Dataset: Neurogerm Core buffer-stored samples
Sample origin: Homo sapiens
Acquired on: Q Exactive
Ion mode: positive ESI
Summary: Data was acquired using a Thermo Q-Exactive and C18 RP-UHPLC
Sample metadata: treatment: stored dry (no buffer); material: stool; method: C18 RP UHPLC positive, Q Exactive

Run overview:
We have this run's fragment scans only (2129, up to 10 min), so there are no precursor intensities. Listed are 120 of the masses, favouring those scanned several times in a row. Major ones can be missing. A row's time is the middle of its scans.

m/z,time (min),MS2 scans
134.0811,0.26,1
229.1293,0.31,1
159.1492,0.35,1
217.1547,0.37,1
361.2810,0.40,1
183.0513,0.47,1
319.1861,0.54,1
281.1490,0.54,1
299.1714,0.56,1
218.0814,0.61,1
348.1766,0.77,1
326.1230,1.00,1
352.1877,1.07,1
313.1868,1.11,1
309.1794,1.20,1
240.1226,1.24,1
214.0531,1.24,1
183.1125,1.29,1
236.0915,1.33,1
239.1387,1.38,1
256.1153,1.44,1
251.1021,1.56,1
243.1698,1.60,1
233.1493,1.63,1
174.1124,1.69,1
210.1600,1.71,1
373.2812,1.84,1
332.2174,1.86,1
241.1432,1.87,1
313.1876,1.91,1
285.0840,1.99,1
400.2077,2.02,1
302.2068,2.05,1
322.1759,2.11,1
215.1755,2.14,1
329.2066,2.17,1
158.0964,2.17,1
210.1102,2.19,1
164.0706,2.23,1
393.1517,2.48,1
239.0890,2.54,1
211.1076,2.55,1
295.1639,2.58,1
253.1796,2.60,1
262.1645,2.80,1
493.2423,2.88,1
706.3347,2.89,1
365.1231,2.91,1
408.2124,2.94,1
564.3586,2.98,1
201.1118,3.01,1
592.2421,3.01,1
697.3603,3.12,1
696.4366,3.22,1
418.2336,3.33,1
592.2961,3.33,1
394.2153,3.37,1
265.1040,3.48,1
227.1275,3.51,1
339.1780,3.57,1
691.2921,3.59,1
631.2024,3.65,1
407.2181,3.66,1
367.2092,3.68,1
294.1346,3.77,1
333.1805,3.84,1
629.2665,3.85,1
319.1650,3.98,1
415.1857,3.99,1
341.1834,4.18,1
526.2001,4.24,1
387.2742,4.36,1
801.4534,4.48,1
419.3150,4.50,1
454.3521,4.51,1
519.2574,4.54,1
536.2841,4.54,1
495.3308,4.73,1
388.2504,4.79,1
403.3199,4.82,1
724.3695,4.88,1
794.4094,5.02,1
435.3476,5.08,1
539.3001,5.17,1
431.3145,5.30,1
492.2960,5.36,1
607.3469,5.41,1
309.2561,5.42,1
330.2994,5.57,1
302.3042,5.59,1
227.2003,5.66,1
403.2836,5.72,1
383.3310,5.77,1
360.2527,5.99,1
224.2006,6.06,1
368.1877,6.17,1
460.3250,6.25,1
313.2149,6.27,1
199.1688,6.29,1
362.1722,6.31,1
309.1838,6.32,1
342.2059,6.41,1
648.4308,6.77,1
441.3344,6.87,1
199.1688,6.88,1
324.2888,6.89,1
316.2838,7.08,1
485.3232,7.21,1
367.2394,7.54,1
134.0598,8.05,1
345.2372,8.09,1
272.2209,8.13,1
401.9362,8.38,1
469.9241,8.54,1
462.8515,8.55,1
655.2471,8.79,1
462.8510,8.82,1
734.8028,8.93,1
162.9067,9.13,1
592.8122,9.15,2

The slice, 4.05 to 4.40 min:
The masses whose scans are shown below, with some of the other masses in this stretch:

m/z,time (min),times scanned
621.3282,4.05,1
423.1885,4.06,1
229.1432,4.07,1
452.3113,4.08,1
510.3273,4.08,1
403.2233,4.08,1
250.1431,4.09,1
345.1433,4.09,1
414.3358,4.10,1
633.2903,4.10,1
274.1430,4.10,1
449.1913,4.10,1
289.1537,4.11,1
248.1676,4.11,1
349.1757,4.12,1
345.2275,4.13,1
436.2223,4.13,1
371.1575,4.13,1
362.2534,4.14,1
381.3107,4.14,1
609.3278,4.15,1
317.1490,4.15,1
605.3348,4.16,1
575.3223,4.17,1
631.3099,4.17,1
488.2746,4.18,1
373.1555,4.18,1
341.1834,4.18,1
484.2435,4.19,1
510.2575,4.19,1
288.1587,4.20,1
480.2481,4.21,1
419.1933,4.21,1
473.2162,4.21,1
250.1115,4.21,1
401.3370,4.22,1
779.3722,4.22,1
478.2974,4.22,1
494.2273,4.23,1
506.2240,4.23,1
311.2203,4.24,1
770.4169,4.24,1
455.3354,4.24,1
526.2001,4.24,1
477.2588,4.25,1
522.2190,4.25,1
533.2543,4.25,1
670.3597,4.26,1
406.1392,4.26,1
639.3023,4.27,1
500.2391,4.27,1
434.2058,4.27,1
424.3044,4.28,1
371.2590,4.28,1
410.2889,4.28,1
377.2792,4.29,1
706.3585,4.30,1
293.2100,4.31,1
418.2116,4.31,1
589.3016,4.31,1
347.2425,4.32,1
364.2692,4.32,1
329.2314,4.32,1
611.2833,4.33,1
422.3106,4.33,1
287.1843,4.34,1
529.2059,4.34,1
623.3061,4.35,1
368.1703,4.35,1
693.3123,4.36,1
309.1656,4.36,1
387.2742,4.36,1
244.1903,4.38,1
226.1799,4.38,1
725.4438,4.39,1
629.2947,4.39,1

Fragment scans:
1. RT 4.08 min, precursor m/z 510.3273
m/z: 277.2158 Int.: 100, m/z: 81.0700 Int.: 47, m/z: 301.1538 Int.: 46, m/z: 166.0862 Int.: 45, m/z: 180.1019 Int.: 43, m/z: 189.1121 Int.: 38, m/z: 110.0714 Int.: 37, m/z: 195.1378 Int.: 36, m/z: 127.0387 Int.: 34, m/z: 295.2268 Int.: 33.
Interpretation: Small ions: 81.0700 C6H9+.

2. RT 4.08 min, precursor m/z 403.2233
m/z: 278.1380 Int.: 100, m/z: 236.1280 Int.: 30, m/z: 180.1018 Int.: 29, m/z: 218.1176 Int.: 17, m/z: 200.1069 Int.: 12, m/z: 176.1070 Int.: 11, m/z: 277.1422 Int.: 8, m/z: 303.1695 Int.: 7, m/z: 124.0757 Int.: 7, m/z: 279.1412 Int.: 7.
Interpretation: Ranked ion formulas (unconfirmed): C22H31N2O5+, score 0.20. Small ions: 124.0757 C7H10NO+.

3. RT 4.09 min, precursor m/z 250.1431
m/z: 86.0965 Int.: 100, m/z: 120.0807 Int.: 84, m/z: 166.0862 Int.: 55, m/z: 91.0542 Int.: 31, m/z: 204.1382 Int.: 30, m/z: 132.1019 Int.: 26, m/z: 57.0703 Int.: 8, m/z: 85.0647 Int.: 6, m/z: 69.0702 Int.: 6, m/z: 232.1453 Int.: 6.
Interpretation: Formula C14H19NO3, ion [M+H]+. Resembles 2-pentanamido-3-phenylpropanoic acid (CCCCC(=O)NC(Cc1ccccc1)C(=O)O) but not peak for peak; possibly an isomer.
Peak formulas, by exact mass: 57.0703 C4H9+ (loss of C10H11NO3); 85.0647 C5H9O+ (loss of C9H11NO2); 86.0965 C5H12N+ (loss of C9H8O3); 91.0542 C7H7+ (loss of C7H13NO3); 120.0807 C8H10N+ (loss of C6H10O3); 132.1019 C6H14NO2+ (loss of C8H6O); 166.0862 C9H12NO2+ (loss of C5H8O); 204.1382 C13H18NO+ (loss of CH2O2)

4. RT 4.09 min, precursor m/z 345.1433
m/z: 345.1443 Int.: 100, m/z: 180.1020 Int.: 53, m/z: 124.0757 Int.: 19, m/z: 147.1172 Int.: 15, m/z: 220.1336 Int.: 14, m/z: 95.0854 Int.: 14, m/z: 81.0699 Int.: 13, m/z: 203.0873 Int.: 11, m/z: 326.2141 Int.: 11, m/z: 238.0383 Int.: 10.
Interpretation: Ranked ion formulas (unconfirmed): C18H21N2O5+, score 0.28. Small ions: 147.1172 C11H15+, 124.0757 C7H10NO+, 95.0854 C7H11+, 81.0699 C6H9+.

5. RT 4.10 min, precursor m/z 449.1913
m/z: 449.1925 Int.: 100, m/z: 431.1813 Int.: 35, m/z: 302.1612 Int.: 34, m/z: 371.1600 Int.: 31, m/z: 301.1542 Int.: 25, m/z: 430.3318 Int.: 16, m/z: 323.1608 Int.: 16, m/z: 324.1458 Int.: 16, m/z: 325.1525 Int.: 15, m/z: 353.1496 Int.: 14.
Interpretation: Ion formula probably C22H29N2O8+. (p = 0.69).
Peak formulas, by exact mass: 301.1542 C17H21N2O3+ (loss of C5H8O5); 302.1612 C14H24NO6+ (loss of C8H5NO2); 323.1608 C16H23N2O5+ (loss of C6H6O3); 324.1458 C16H22NO6+ (loss of C6H7NO2); 325.1525 C16H23NO6+•; 353.1496 C20H21N2O4+; 371.1600 C20H23N2O5+ (loss of C2H6O3); 431.1813 C22H27N2O7+ (loss of H2O); 449.1925 precursor

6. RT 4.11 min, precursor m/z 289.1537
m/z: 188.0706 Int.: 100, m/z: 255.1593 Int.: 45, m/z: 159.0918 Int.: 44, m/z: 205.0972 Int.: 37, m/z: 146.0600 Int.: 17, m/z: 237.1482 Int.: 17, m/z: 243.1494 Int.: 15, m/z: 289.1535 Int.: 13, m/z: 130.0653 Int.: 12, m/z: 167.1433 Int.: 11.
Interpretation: Likely Trp-C5:0, CCCCC(=O)NC(Cc1c[nH]c2ccccc12)C(=O)O or a close isomer (C16H20N2O3, [M+H]+). (p = 0.80).
Peak formulas, by exact mass: 130.0653 C9H8N+ (loss of C7H13NO3); 146.0600 C9H8NO+ (loss of C7H13NO2); 159.0918 C10H11N2+ (loss of C6H10O3); 188.0706 C11H10NO2+ (loss of C5H11NO); 205.0972 C11H13N2O2+ (loss of C5H8O); 243.1494 C15H19N2O+ (loss of CH2O2); 289.1535 precursor
Candidates for C16H20N2O3 [M+H]+, with the chance of each: Trp-C5:0, CCCCC(=O)NC(Cc1c[nH]c2ccccc12)C(=O)O, p=20%; 3-(1H-indol-3-yl)-2-(3-methylbutanoylamino)propanoic acid, CC(C)CC(=O)NC(Cc1c[nH]c2ccccc12)C(=O)O (in silico), p=8%; N-(2-methylbutanoyl)-tryptophan, CCC(C)C(=O)NC(Cc1c[nH]c2ccccc12)C(=O)O, p=4%; other, p=68%

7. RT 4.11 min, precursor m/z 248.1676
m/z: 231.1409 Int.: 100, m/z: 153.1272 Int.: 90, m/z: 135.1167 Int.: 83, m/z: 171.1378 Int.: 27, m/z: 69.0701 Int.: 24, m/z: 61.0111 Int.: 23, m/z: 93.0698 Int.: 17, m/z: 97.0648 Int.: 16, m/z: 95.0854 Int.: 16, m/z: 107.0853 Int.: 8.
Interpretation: The ion is C12H26NO2S+. (p = 0.98).
Peak formulas, by exact mass: 61.0111 C2H5S+ (loss of C10H21NO2); 69.0701 C5H9+ (loss of C7H17NO2S); 93.0698 C7H9+; 95.0854 C7H11+; 97.0648 C6H9O+; 107.0853 C8H11+; 135.1167 C10H15+; 153.1272 C10H17O+; 171.1378 C10H19O2+ (loss of C2H7NS); 231.1409 C12H23O2S+ (loss of NH3)

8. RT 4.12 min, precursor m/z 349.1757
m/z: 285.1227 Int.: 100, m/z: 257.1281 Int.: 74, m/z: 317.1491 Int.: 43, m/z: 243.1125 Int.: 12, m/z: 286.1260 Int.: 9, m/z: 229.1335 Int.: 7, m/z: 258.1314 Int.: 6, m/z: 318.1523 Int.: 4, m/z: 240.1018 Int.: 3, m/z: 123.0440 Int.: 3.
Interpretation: C18H25N2O5+; most likely C18H24N2O5 as [M+H]+. No structure assigned. (p = 0.94).
Peak formulas, by exact mass: 229.1335 C14H17N2O+ (loss of C4H8O4); 243.1125 C14H15N2O2+ (loss of C4H10O3); 257.1281 C15H17N2O2+ (loss of C3H8O3); 285.1227 C16H17N2O3+; 317.1491 C17H21N2O4+ (loss of CH4O)

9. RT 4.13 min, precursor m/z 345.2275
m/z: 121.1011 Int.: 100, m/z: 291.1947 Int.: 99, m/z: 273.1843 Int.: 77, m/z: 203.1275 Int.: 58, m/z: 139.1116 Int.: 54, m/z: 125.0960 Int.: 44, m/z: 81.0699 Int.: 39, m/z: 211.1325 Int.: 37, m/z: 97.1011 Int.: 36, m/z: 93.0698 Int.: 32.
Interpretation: C18H33O6+; most likely C18H32O6 as [M+H]+. No structure assigned. (p = 0.98).
Peak formulas, by exact mass: 81.0699 C6H9+; 93.0698 C7H9+; 97.1011 C7H13+; 121.1011 C9H13+; 125.0960 C8H13O+; 139.1116 C9H15O+; 203.1275 C10H19O4+ (loss of C8H14O2); 211.1325 C12H19O3+ (loss of C6H14O3); 273.1843 C18H25O2+; 291.1947 C18H27O3+ (loss of 3 H2O)
Candidates for C18H32O6 [M+H]+, with the chance of each: delta14-9-PhytoF, CCC(O)C=CC(O)C1CC(O)C(CCCCCCCC(=O)O)O1, p=13%; FA 18:2+4O, CCC(O)C1CC(O)C(C=CC(O)CCCCCCCC(=O)O)O1, p=8%; delta10-13-PhytoF, CCC1OC(C(O)C=CC(O)CCCCCCCC(=O)O)CC1O, p=6%; delta14-10-PhytoF, CCC(O)C=CC1OC(C(O)CCCCCCCC(=O)O)CC1O, p=4%; other, p=69%

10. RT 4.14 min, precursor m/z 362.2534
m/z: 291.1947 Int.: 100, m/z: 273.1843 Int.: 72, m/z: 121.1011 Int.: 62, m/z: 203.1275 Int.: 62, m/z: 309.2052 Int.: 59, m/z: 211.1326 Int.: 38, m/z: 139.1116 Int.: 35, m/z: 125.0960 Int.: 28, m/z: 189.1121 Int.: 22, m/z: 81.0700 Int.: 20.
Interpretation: Elutes with scan 9, and the two masses fit one molecule, C18H32O6, as [M+H]+ there and [M+NH4]+ here. That would make the ion C18H36NO6+.
Peak formulas, by exact mass: 81.0700 C6H9+; 121.1011 C9H13+; 125.0960 C8H13O+; 139.1116 C9H15O+; 189.1121 C9H17O4+ (loss of C9H19NO2); 203.1275 C10H19O4+ (loss of C8H17NO2); 273.1843 C18H25O2+; 291.1947 C18H27O3+; 309.2052 C18H29O4+ (loss of 2 H2O + NH3)
Candidates for C18H32O6 [M+NH4]+, with the chance of each: delta14-10-PhytoF, CCC(O)C=CC1OC(C(O)CCCCCCCC(=O)O)CC1O, p=15%; delta14-9-PhytoF, CCC(O)C=CC(O)C1CC(O)C(CCCCCCCC(=O)O)O1, p=7%; FA 18:2+4O, CCC(O)C1CC(O)C(C=CC(O)CCCCCCCC(=O)O)O1, p=4%; 9-hydroxy-10-oxooctadecanedioic acid, O=C(O)CCCCCCCC(=O)C(O)CCCCCCCC(=O)O, p=3%; other, p=71%

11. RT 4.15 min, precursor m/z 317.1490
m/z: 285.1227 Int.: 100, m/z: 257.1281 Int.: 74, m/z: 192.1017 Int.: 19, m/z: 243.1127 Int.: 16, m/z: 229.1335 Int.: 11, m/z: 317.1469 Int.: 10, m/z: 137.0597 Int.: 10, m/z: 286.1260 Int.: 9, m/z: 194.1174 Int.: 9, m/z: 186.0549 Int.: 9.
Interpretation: The ion is C17H21N2O4+. (p = 0.99).
Peak formulas, by exact mass: 137.0597 C8H9O2+ (loss of C9H12N2O2); 186.0549 C11H8NO2+ (loss of C6H13NO2); 192.1017 C11H14NO2+ (loss of C6H7NO2); 194.1174 C11H16NO2+ (loss of C6H5NO2); 229.1335 C14H17N2O+ (loss of C3H4O3); 243.1127 C14H15N2O2+ (loss of C3H6O2); 257.1281 C15H17N2O2+ (loss of C2H4O2); 285.1227 C16H17N2O3+ (loss of CH4O); 317.1469 precursor

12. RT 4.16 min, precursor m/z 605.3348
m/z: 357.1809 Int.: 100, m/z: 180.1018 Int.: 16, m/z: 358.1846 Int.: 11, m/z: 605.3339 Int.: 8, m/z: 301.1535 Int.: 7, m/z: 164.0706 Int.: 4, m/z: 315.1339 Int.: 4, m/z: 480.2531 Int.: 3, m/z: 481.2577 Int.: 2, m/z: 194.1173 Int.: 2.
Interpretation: C34H45N4O6+; most likely C34H44N4O6 as [M+H]+. No structure assigned. (p = 0.76).
Peak formulas, by exact mass: 180.1018 C10H14NO2+; 301.1535 C17H21N2O3+; 357.1809 C20H25N2O4+; 605.3339 precursor
Candidates for C34H44N4O6 [M+H]+, with the chance of each: C=CC1=C(C)C(Cc2[nH]c(CC3N=C(CC4NC(=O)C(C)C4=CC)C(C)=C3CCC(=O)O)c(CCC(=O)OC)c2C)NC1=O, p=14%; other, p=86%

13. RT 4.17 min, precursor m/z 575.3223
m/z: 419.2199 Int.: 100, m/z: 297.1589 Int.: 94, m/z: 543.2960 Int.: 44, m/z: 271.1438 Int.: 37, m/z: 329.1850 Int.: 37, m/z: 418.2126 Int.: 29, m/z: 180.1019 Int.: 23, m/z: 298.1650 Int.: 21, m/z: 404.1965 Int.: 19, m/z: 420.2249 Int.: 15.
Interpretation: Ion formula probably C33H43N4O5+. (p = 0.53).
Peak formulas, by exact mass: 180.1019 C10H14NO2+; 271.1438 C16H19N2O2+; 297.1589 C18H21N2O2+; 329.1850 C19H25N2O3+; 404.1965 C24H26N3O3+ (loss of C9H17NO2); 418.2126 C25H28N3O3+ (loss of C8H15NO2); 543.2960 C32H39N4O4+ (loss of CH4O)

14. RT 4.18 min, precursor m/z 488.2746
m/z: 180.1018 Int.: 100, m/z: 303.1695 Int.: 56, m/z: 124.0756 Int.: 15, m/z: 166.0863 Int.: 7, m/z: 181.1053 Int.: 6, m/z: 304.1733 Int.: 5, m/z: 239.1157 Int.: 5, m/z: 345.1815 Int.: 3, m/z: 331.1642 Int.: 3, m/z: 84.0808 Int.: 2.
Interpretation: Ranked ion formulas (unconfirmed): C26H38N3O6+, score 0.23. Small ions: 124.0756 C7H10NO+.

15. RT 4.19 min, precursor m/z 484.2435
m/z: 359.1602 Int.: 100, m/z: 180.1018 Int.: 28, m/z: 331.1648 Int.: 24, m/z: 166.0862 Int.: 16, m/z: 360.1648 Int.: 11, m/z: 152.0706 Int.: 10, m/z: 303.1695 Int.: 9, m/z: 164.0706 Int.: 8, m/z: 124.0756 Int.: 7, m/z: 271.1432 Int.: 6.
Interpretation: C26H34N3O6+; most likely C26H33N3O6 as [M+H]+. No structure assigned. (p = 0.94). Likely class: Tetrapyrroles and derivatives.
Peak formulas, by exact mass: 124.0756 C7H10NO+; 152.0706 C8H10NO2+; 164.0706 C9H10NO2+; 166.0862 C9H12NO2+; 180.1018 C10H14NO2+; 271.1432 C16H19N2O2+; 303.1695 C17H23N2O3+ (loss of C9H11NO3); 331.1648 C18H23N2O4+ (loss of C8H11NO2); 359.1602 C19H23N2O5+ (loss of C7H11NO)

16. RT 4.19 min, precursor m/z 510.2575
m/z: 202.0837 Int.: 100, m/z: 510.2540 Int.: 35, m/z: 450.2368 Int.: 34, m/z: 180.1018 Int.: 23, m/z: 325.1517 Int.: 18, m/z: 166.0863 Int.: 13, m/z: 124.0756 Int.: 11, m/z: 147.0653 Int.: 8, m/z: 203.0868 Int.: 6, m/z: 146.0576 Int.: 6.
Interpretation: Losses from the precursor: C2H4O2 to 450.2368. Small ions: 124.0756 C7H10NO+.

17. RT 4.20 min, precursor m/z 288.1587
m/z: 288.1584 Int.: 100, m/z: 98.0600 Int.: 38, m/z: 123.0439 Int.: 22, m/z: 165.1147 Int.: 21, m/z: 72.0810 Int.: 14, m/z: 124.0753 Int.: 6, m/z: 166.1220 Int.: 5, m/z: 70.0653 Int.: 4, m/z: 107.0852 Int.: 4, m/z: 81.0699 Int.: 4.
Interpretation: C17H22NO3+; most likely C17H21NO3 as [M+H]+. No structure assigned. (p = 0.76).
Peak formulas, by exact mass: 70.0653 C4H8N+; 72.0810 C4H10N+; 81.0699 C6H9+; 98.0600 C5H8NO+ (loss of C12H14O2); 107.0852 C8H11+ (loss of C9H11NO3); 123.0439 C7H7O2+ (loss of C10H15NO); 124.0753 C7H10NO+ (loss of C10H12O2); 165.1147 C10H15NO+•; 166.1220 C10H16NO+ (loss of C7H6O2); 288.1584 precursor
Candidates for C17H21NO3 [M+H]+, with the chance of each: O=C(C=CC=CCCc1ccc(O)c(O)c1)N1CCCC1 (in silico), p=18%; other, p=82%

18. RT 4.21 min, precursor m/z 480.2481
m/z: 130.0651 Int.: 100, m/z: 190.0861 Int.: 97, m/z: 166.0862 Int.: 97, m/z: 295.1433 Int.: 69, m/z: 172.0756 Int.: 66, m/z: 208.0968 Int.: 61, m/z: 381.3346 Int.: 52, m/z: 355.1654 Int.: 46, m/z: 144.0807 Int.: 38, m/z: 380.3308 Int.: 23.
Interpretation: Ranked ion formulas (unconfirmed): C27H34N3O5+, score 0.13. Small ions: 144.0807 C10H10N+, 130.0651 C9H8N+. Commonly read as 130.0651 (indole methylene), though other structures fit.

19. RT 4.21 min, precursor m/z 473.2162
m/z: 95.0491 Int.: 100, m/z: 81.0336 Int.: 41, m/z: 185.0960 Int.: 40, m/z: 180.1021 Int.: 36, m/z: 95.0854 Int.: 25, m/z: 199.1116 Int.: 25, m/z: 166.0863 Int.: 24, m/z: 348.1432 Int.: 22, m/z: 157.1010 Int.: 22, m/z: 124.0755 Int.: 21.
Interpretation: C26H33O8+; most likely C26H32O8 as [M+H]+. No structure assigned. (p = 0.86).
Peak formulas, by exact mass: 81.0336 C5H5O+; 95.0491 C6H7O+; 95.0854 C7H11+; 157.1010 C12H13+; 185.0960 C13H13O+; 199.1116 C14H15O+
Candidates for C26H32O8 [M+H]+, with the chance of each: deoxylimonoic acid, CC1=C2CC(=O)OC(c3ccoc3)C2(C)CCC1C12COC(=O)CC1OC(C)(C)C2CC(=O)O, p=26%; C=C1C2CCC3(C)C(c4ccoc4)OC(=O)CC13OC1CC(=O)OC(C)(C)C(C(=O)OC)C12C, p=6%; CC1(C)OC2CC(=O)OCC23C1CC(=O)C1(C)C3CCC2(C)C(c3ccoc3)OC(=O)CC21O, p=4%; C=C1C2CCC3(C)C(c4ccoc4)OC(=O)CC13OC1CC(=O)C(C)(C)C(C(O)C(=O)O)C12C, p=4%; other, p=60%

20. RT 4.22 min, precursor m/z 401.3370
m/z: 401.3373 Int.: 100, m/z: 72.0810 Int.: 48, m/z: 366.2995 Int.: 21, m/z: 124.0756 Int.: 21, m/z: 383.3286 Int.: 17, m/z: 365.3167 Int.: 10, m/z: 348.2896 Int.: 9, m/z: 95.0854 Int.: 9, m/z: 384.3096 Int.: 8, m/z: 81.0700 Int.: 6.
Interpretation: C22H45N2O4+; most likely C22H44N2O4 as [M+H]+. No structure assigned. (p = 0.96).
Peak formulas, by exact mass: 72.0810 C4H10N+; 81.0700 C6H9+; 95.0854 C7H11+; 124.0756 C7H10NO+; 348.2896 C22H38NO2+ (loss of 2 H2O + NH3); 365.3167 C22H41N2O2+ (loss of 2 H2O); 366.2995 C22H40NO3+ (loss of H2O + NH3); 383.3286 C22H43N2O3+ (loss of H2O); 384.3096 C22H42NO4+ (loss of NH3); 401.3373 precursor

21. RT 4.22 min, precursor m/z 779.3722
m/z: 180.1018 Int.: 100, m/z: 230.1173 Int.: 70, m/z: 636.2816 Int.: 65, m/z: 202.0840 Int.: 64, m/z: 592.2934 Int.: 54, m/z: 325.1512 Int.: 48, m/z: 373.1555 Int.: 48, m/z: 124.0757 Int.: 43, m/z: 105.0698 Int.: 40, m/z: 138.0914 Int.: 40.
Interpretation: Small ions: 138.0914 C8H12NO+, 124.0757 C7H10NO+, 105.0698 C8H9+.

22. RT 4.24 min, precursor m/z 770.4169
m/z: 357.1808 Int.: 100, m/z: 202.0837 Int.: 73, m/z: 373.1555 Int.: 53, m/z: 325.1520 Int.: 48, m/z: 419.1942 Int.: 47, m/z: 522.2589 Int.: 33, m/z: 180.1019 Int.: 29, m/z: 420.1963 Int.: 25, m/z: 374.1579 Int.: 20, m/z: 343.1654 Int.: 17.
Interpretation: Unassigned.

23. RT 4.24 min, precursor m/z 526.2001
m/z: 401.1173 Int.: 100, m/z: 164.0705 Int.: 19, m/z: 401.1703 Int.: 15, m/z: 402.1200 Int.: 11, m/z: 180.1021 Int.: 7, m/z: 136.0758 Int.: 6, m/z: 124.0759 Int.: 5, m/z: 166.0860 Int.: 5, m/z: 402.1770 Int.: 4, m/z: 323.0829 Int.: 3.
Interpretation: Small ions: 136.0758 C8H10NO+, 124.0759 C7H10NO+.

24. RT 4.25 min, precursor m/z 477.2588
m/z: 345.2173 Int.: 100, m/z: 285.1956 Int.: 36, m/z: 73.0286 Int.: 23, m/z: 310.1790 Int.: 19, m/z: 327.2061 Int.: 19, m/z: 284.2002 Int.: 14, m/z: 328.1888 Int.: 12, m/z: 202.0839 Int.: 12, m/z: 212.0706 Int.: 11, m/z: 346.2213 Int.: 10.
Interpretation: C25H37N2O7+; most likely C25H36N2O7 as [M+H]+. No structure assigned. (p = 0.85).
Peak formulas, by exact mass: 73.0286 C3H5O2+; 212.0706 C13H10NO2+; 284.2002 C19H26NO+ (loss of C6H11NO6); 285.1956 C18H25N2O+ (loss of C7H12O6); 310.1790 C20H24NO2+ (loss of C5H13NO5); 327.2061 C20H27N2O2+ (loss of C5H10O5); 328.1888 C20H26NO3+ (loss of C5H11NO4); 345.2173 C20H29N2O3+ (loss of C5H8O4)

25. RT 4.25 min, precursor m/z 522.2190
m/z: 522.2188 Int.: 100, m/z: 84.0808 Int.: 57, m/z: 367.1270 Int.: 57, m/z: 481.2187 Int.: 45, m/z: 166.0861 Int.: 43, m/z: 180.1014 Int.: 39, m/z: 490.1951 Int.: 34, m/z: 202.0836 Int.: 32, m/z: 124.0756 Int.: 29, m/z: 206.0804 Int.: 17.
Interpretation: Losses from the precursor: CH4O to 490.1951. Small ions: 124.0756 C7H10NO+, 84.0808 C5H10N+. Commonly read as 84.0808 (lysine or pipecolate immonium), though other structures fit.

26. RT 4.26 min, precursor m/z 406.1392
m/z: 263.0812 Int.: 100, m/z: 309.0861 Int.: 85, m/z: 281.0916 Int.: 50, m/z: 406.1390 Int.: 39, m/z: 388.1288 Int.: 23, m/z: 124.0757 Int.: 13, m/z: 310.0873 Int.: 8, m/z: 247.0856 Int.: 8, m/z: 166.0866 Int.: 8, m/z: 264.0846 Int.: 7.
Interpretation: C22H20N3O5+; most likely C22H19N3O5 as [M+H]+. No structure assigned. (p = 0.93).
Peak formulas, by exact mass: 124.0757 C7H10NO+; 166.0866 C9H12NO2+; 247.0856 C16H11N2O+ (loss of C6H9NO4); 263.0812 C16H11N2O2+ (loss of C6H9NO3); 281.0916 C16H13N2O3+ (loss of C6H7NO2); 309.0861 C17H13N2O4+ (loss of C5H7NO); 388.1288 C22H18N3O4+ (loss of H2O); 406.1390 precursor
Candidates for C22H19N3O5 [M+H]+, with the chance of each: O=C(O)C1CCCN1C(=O)c1cc2c([nH]c3ccccc32)c(-c2ccc(CO)o2)n1 (in silico), p=21%; other, p=79%

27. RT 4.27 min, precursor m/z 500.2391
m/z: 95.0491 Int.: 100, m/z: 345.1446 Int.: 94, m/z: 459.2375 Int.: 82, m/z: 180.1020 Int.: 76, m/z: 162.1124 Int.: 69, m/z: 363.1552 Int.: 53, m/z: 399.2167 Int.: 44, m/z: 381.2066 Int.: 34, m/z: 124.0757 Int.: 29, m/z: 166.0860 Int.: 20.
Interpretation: Ranked ion formulas (unconfirmed): C26H34N3O7+, score 0.12. Small ions: 162.1124 C7H16NO3+, 124.0757 C7H10NO+, 95.0491 C6H7O+.

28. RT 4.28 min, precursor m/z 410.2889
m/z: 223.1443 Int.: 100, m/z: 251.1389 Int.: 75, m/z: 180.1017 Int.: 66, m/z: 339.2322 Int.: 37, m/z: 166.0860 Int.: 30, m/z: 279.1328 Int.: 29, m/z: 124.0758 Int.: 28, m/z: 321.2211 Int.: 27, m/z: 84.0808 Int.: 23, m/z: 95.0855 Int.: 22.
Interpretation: Ion formula probably C23H40NO5+. (p = 0.55).
Peak formulas, by exact mass: 95.0855 C7H11+; 166.0860 C9H12NO2+; 180.1017 C10H14NO2+; 321.2211 C23H29O+; 339.2322 C23H31O2+

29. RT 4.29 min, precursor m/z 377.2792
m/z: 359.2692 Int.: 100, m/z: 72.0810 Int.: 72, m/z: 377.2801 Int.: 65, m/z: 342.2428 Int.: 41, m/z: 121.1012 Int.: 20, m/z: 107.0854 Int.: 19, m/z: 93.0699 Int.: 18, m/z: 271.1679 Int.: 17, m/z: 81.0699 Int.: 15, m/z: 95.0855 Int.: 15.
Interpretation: C22H37N2O3+; most likely C22H36N2O3 as [M+H]+. No structure assigned. (p = 0.94).
Peak formulas, by exact mass: 72.0810 C4H10N+; 81.0699 C6H9+; 93.0699 C7H9+; 95.0855 C7H11+; 107.0854 C8H11+; 121.1012 C9H13+; 342.2428 C22H32NO2+ (loss of H2O + NH3); 359.2692 C22H35N2O2+ (loss of H2O); 377.2801 precursor

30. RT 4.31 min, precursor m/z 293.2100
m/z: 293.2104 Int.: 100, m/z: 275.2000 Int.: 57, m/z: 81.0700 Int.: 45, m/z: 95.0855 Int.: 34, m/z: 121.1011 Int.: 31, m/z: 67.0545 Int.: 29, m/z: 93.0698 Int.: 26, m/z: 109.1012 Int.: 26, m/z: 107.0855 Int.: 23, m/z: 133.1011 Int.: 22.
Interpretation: The ion is C18H29O3+. (p = 1.00).
Peak formulas, by exact mass: 67.0545 C5H7+; 81.0700 C6H9+; 93.0698 C7H9+; 95.0855 C7H11+ (loss of C11H18O3); 107.0855 C8H11+ (loss of C10H18O3); 109.1012 C8H13+ (loss of C10H16O3); 121.1011 C9H13+ (loss of C9H16O3); 133.1011 C10H13+ (loss of C8H16O3); 275.2000 C18H27O2+ (loss of H2O); 293.2104 precursor

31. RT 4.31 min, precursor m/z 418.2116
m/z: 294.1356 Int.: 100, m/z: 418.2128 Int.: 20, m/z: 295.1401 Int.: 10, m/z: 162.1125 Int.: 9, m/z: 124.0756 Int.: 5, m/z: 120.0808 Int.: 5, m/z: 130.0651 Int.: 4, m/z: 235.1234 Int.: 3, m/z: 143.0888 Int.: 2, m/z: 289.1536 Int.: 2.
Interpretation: Ranked ion formulas (unconfirmed): C25H28N3O3+, score 0.51. The first would be C25H27N3O3 as [M+H]+. Under C25H28N3O3+: fragment formulas: 162.1125 C7H16NO3+, 130.0651 C9H8N+, 124.0756 C7H10NO+, 120.0808 C8H10N+.

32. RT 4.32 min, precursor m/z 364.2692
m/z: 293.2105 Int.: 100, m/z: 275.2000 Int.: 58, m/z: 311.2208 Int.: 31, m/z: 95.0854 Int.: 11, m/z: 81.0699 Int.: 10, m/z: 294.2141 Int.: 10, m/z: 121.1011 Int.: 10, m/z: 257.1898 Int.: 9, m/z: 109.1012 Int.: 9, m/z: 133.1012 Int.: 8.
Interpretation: C18H38NO6+; most likely C18H34O6 as [M+NH4]+. No structure assigned. (p = 0.98).
Peak formulas, by exact mass: 81.0699 C6H9+; 95.0854 C7H11+; 109.1012 C8H13+; 121.1011 C9H13+; 133.1012 C10H13+; 275.2000 C18H27O2+; 293.2105 C18H29O3+; 311.2208 C18H31O4+ (loss of 2 H2O + NH3)
Candidates for C18H34O6 [M+NH4]+, with the chance of each: Phloionic acid, O=C(O)CCCCCCCC(O)C(O)CCCCCCCC(=O)O, p=46%; other, p=54%

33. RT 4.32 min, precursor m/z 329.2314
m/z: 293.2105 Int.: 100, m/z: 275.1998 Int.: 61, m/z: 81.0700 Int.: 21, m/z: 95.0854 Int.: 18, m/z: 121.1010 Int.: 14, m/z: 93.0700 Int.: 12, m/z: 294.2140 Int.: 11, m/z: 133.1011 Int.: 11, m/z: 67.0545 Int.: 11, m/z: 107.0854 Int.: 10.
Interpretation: Appears at about the same time as scan 32, and together they fit one molecule, C18H34O6, as [M+NH4]+ there and [M+H-H2O]+ here. That would make the ion C18H33O5+.
Peak formulas, by exact mass: 67.0545 C5H7+; 81.0700 C6H9+; 93.0700 C7H9+; 95.0854 C7H11+; 107.0854 C8H11+; 121.1010 C9H13+; 133.1011 C10H13+; 275.1998 C18H27O2+ (loss of 3 H2O); 293.2105 C18H29O3+ (loss of 2 H2O)

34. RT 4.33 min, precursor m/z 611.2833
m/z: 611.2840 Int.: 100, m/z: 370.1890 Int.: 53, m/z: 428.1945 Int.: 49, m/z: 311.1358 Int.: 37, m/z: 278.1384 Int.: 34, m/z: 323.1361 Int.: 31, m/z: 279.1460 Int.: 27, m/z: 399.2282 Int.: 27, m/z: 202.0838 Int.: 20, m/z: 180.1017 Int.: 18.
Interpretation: C33H40N4NaO6+; most likely C33H40N4O6 as [M+Na]+. No structure assigned. (p = 0.90).
Peak formulas, by exact mass: 180.1017 C10H14NO2+; 202.0838 C10H13NNaO2+; 278.1384 C15H20NO4+; 370.1890 C22H25N3NaO+; 611.2840 precursor
Candidates for C33H40N4O6 [M+Na]+, with the chance of each: CC=C1C(=Cc2[nH]c(C=C3N=C(CC4NC(=O)C(CC)=C4C)C(C)=C3CCC(=O)O)c(CCC(=O)O)c2C)NC(=O)C1C (in silico), p=10%; other, p=90%

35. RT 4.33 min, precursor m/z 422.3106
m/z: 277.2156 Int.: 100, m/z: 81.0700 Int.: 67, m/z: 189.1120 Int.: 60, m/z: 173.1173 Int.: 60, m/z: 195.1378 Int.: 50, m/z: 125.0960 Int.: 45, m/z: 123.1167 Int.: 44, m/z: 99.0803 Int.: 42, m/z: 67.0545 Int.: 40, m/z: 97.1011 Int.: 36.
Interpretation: Probably MG 18:1;O3, C21H40O7, as [M+NH4]+. (p = 0.84).
Peak formulas, by exact mass: 67.0545 C5H7+; 81.0700 C6H9+; 97.1011 C7H13+; 99.0803 C6H11O+; 123.1167 C9H15+; 125.0960 C8H13O+; 173.1173 C9H17O3+; 189.1120 C9H17O4+; 195.1378 C12H19O2+; 277.2156 C18H29O2+

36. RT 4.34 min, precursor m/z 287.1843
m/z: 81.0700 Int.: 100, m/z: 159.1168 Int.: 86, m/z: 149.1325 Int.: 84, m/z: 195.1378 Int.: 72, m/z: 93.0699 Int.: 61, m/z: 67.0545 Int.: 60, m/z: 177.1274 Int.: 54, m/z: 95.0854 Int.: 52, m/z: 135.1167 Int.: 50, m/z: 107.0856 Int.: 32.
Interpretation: Level 3: related to the [M+H]+ ion of Dodecanedioic acid, O=C(O)CCCCCCCCCCC(=O)O, with +C3H4O (+56.0262 Da). So [M+H]+ of C15H26O5. The link is tentative.
Peak formulas, by exact mass: 67.0545 C5H7+; 81.0700 C6H9+; 93.0699 C7H9+ (loss of C8H18O5); 95.0854 C7H11+ (loss of C8H16O5); 107.0856 C8H11+ (loss of C7H16O5); 135.1167 C10H15+ (loss of C5H12O5); 149.1325 C11H17+ (loss of C4H10O5); 159.1168 C12H15+; 177.1274 C12H17O+; 195.1378 C12H19O2+ (loss of C3H8O3)

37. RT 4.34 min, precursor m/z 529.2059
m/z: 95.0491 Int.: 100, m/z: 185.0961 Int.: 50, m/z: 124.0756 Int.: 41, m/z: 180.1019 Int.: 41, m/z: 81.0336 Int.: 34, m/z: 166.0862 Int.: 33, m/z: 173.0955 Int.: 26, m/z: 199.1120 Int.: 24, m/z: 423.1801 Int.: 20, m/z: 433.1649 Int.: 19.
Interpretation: Small ions: 124.0756 C7H10NO+, 95.0491 C6H7O+, 81.0336 C5H5O+.

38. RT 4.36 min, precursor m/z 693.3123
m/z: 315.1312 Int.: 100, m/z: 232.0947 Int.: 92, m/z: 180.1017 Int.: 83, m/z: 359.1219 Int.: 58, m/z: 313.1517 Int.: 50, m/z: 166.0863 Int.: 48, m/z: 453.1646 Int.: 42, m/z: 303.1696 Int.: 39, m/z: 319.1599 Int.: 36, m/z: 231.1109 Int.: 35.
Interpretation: Not annotated.

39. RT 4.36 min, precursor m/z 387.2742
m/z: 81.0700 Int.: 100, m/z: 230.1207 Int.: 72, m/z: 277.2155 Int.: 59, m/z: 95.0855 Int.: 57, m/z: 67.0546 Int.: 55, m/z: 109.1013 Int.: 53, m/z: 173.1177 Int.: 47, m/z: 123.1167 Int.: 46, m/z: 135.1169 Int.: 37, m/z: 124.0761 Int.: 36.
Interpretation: Elutes with scan 35, and the two masses fit one molecule, C21H40O7, as [M+NH4]+ there and [M+H-H2O]+ here. Going by this scan only: Small ions: 173.1177 C9H17O3+, 135.1169 C10H15+, 124.0761 C7H10NO+, 123.1167 C9H15+, 109.1013 C8H13+, 95.0855 C7H11+, 81.0700 C6H9+, 67.0546 C5H7+.

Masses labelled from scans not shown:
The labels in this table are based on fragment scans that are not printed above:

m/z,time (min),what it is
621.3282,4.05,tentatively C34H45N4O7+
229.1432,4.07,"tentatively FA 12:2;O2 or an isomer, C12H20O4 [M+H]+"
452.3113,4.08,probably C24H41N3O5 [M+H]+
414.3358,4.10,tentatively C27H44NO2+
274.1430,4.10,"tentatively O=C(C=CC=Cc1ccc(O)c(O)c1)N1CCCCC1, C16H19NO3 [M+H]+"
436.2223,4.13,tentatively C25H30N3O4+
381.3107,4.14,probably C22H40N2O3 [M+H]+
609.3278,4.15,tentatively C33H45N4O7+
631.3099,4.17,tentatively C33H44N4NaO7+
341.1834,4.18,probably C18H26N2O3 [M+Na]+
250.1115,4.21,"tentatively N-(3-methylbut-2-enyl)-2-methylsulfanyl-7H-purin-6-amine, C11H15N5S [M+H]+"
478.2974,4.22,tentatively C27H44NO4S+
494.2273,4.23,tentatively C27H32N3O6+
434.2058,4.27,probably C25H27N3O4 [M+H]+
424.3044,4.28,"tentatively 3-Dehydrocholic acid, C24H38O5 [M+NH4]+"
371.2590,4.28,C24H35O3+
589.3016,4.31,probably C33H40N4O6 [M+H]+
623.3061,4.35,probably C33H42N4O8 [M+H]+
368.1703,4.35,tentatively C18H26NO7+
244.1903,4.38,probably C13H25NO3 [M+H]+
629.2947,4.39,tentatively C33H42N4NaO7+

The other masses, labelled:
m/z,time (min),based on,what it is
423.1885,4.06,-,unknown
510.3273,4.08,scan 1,unknown
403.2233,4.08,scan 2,unknown
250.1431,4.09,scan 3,"tentatively 2-pentanamido-3-phenylpropanoic acid or an isomer, C14H19NO3 [M+H]+"
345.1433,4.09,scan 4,unknown
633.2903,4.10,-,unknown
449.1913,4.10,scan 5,tentatively C22H29N2O8+
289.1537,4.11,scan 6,"likely Trp-C5:0 or an isomer, C16H20N2O3 [M+H]+"
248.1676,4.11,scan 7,C12H26NO2S+
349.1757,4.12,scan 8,probably C18H24N2O5 [M+H]+
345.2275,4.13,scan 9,probably C18H32O6 [M+H]+
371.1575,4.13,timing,probably [M+Na]+ of the molecule that gives 349.1757 (C18H24N2O5)
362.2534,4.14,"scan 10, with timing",probably [M+NH4]+ of the molecule that gives 345.2275 (C18H32O6)
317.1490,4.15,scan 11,C17H21N2O4+
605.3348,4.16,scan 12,probably C34H44N4O6 [M+H]+
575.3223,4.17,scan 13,tentatively C33H43N4O5+
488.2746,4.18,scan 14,unknown
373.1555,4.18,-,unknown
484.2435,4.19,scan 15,probably C26H33N3O6 [M+H]+
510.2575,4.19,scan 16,unknown
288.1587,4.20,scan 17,probably C17H21NO3 [M+H]+
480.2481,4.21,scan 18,unknown
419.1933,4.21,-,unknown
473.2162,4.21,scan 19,probably C26H32O8 [M+H]+
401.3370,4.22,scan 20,probably C22H44N2O4 [M+H]+
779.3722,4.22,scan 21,unknown
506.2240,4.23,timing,probably [M+Na]+ of the molecule that gives 484.2435 (C26H33N3O6)
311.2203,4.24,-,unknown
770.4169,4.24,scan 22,unknown
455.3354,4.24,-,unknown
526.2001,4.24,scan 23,unknown
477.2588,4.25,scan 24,probably C25H36N2O7 [M+H]+
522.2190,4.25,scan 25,unknown
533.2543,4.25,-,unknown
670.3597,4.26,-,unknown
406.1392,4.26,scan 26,probably C22H19N3O5 [M+H]+
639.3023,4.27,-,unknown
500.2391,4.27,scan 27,unknown
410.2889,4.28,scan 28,tentatively C23H40NO5+
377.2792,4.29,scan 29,probably C22H36N2O3 [M+H]+
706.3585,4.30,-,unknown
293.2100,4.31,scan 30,C18H29O3+
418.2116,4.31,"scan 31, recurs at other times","unknown (perhaps background, or a peak's tail)"
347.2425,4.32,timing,probably [M+H]+ of the molecule that gives 364.2692 (C18H34O6)
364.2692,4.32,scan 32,probably C18H34O6 [M+NH4]+
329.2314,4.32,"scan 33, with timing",probably [M+H-H2O]+ of the molecule that gives 364.2692 (C18H34O6)
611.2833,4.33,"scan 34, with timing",probably [M+Na]+ of the molecule that gives 589.3016 (C33H40N4O6)
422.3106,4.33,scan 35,"likely MG 18:1;O3, C21H40O7 [M+NH4]+"
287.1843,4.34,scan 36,probably C15H26O5 [M+H]+
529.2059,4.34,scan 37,unknown
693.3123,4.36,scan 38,unknown
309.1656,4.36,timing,probably [M+Na]+ of the molecule that gives 287.1843 (C15H26O5)
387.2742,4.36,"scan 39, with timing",probably [M+H-H2O]+ of the molecule that gives 422.3106 (likely MG 18:1;O3)
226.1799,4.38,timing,probably [M+H-H2O]+ of the molecule that gives 244.1903 (C13H25NO3)
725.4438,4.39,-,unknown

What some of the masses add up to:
- At 4.12 min, 2 masses probably come from one molecule, C18H24N2O5: 349.1757 [M+H]+ and 371.1575 [M+Na]+.
- At 4.13 min, 2 masses probably come from one molecule, C18H32O6: 345.2275 [M+H]+ and 362.2534 [M+NH4]+.
- At 4.19 min, 2 masses probably come from one molecule, C26H33N3O6: 484.2435 [M+H]+ and 506.2240 [M+Na]+.
- At 4.31 min, 2 masses probably come from one molecule, C33H40N4O6: 589.3016 [M+H]+ and 611.2833 [M+Na]+.
- At 4.32 min, 3 masses probably come from one molecule, C18H34O6: 364.2692 [M+NH4]+, 347.2425 [M+H]+ and 329.2314 [M+H-H2O]+.
- At 4.33 min, 2 masses probably come from one molecule, likely MG 18:1;O3 (C21H40O7): 422.3106 [M+NH4]+ and 387.2742 [M+H-H2O]+.
- At 4.34 min, 2 masses probably come from one molecule, C15H26O5: 287.1843 [M+H]+ and 309.1656 [M+Na]+.
- At 4.38 min, 2 masses probably come from one molecule, C13H25NO3: 244.1903 [M+H]+ and 226.1799 [M+H-H2O]+.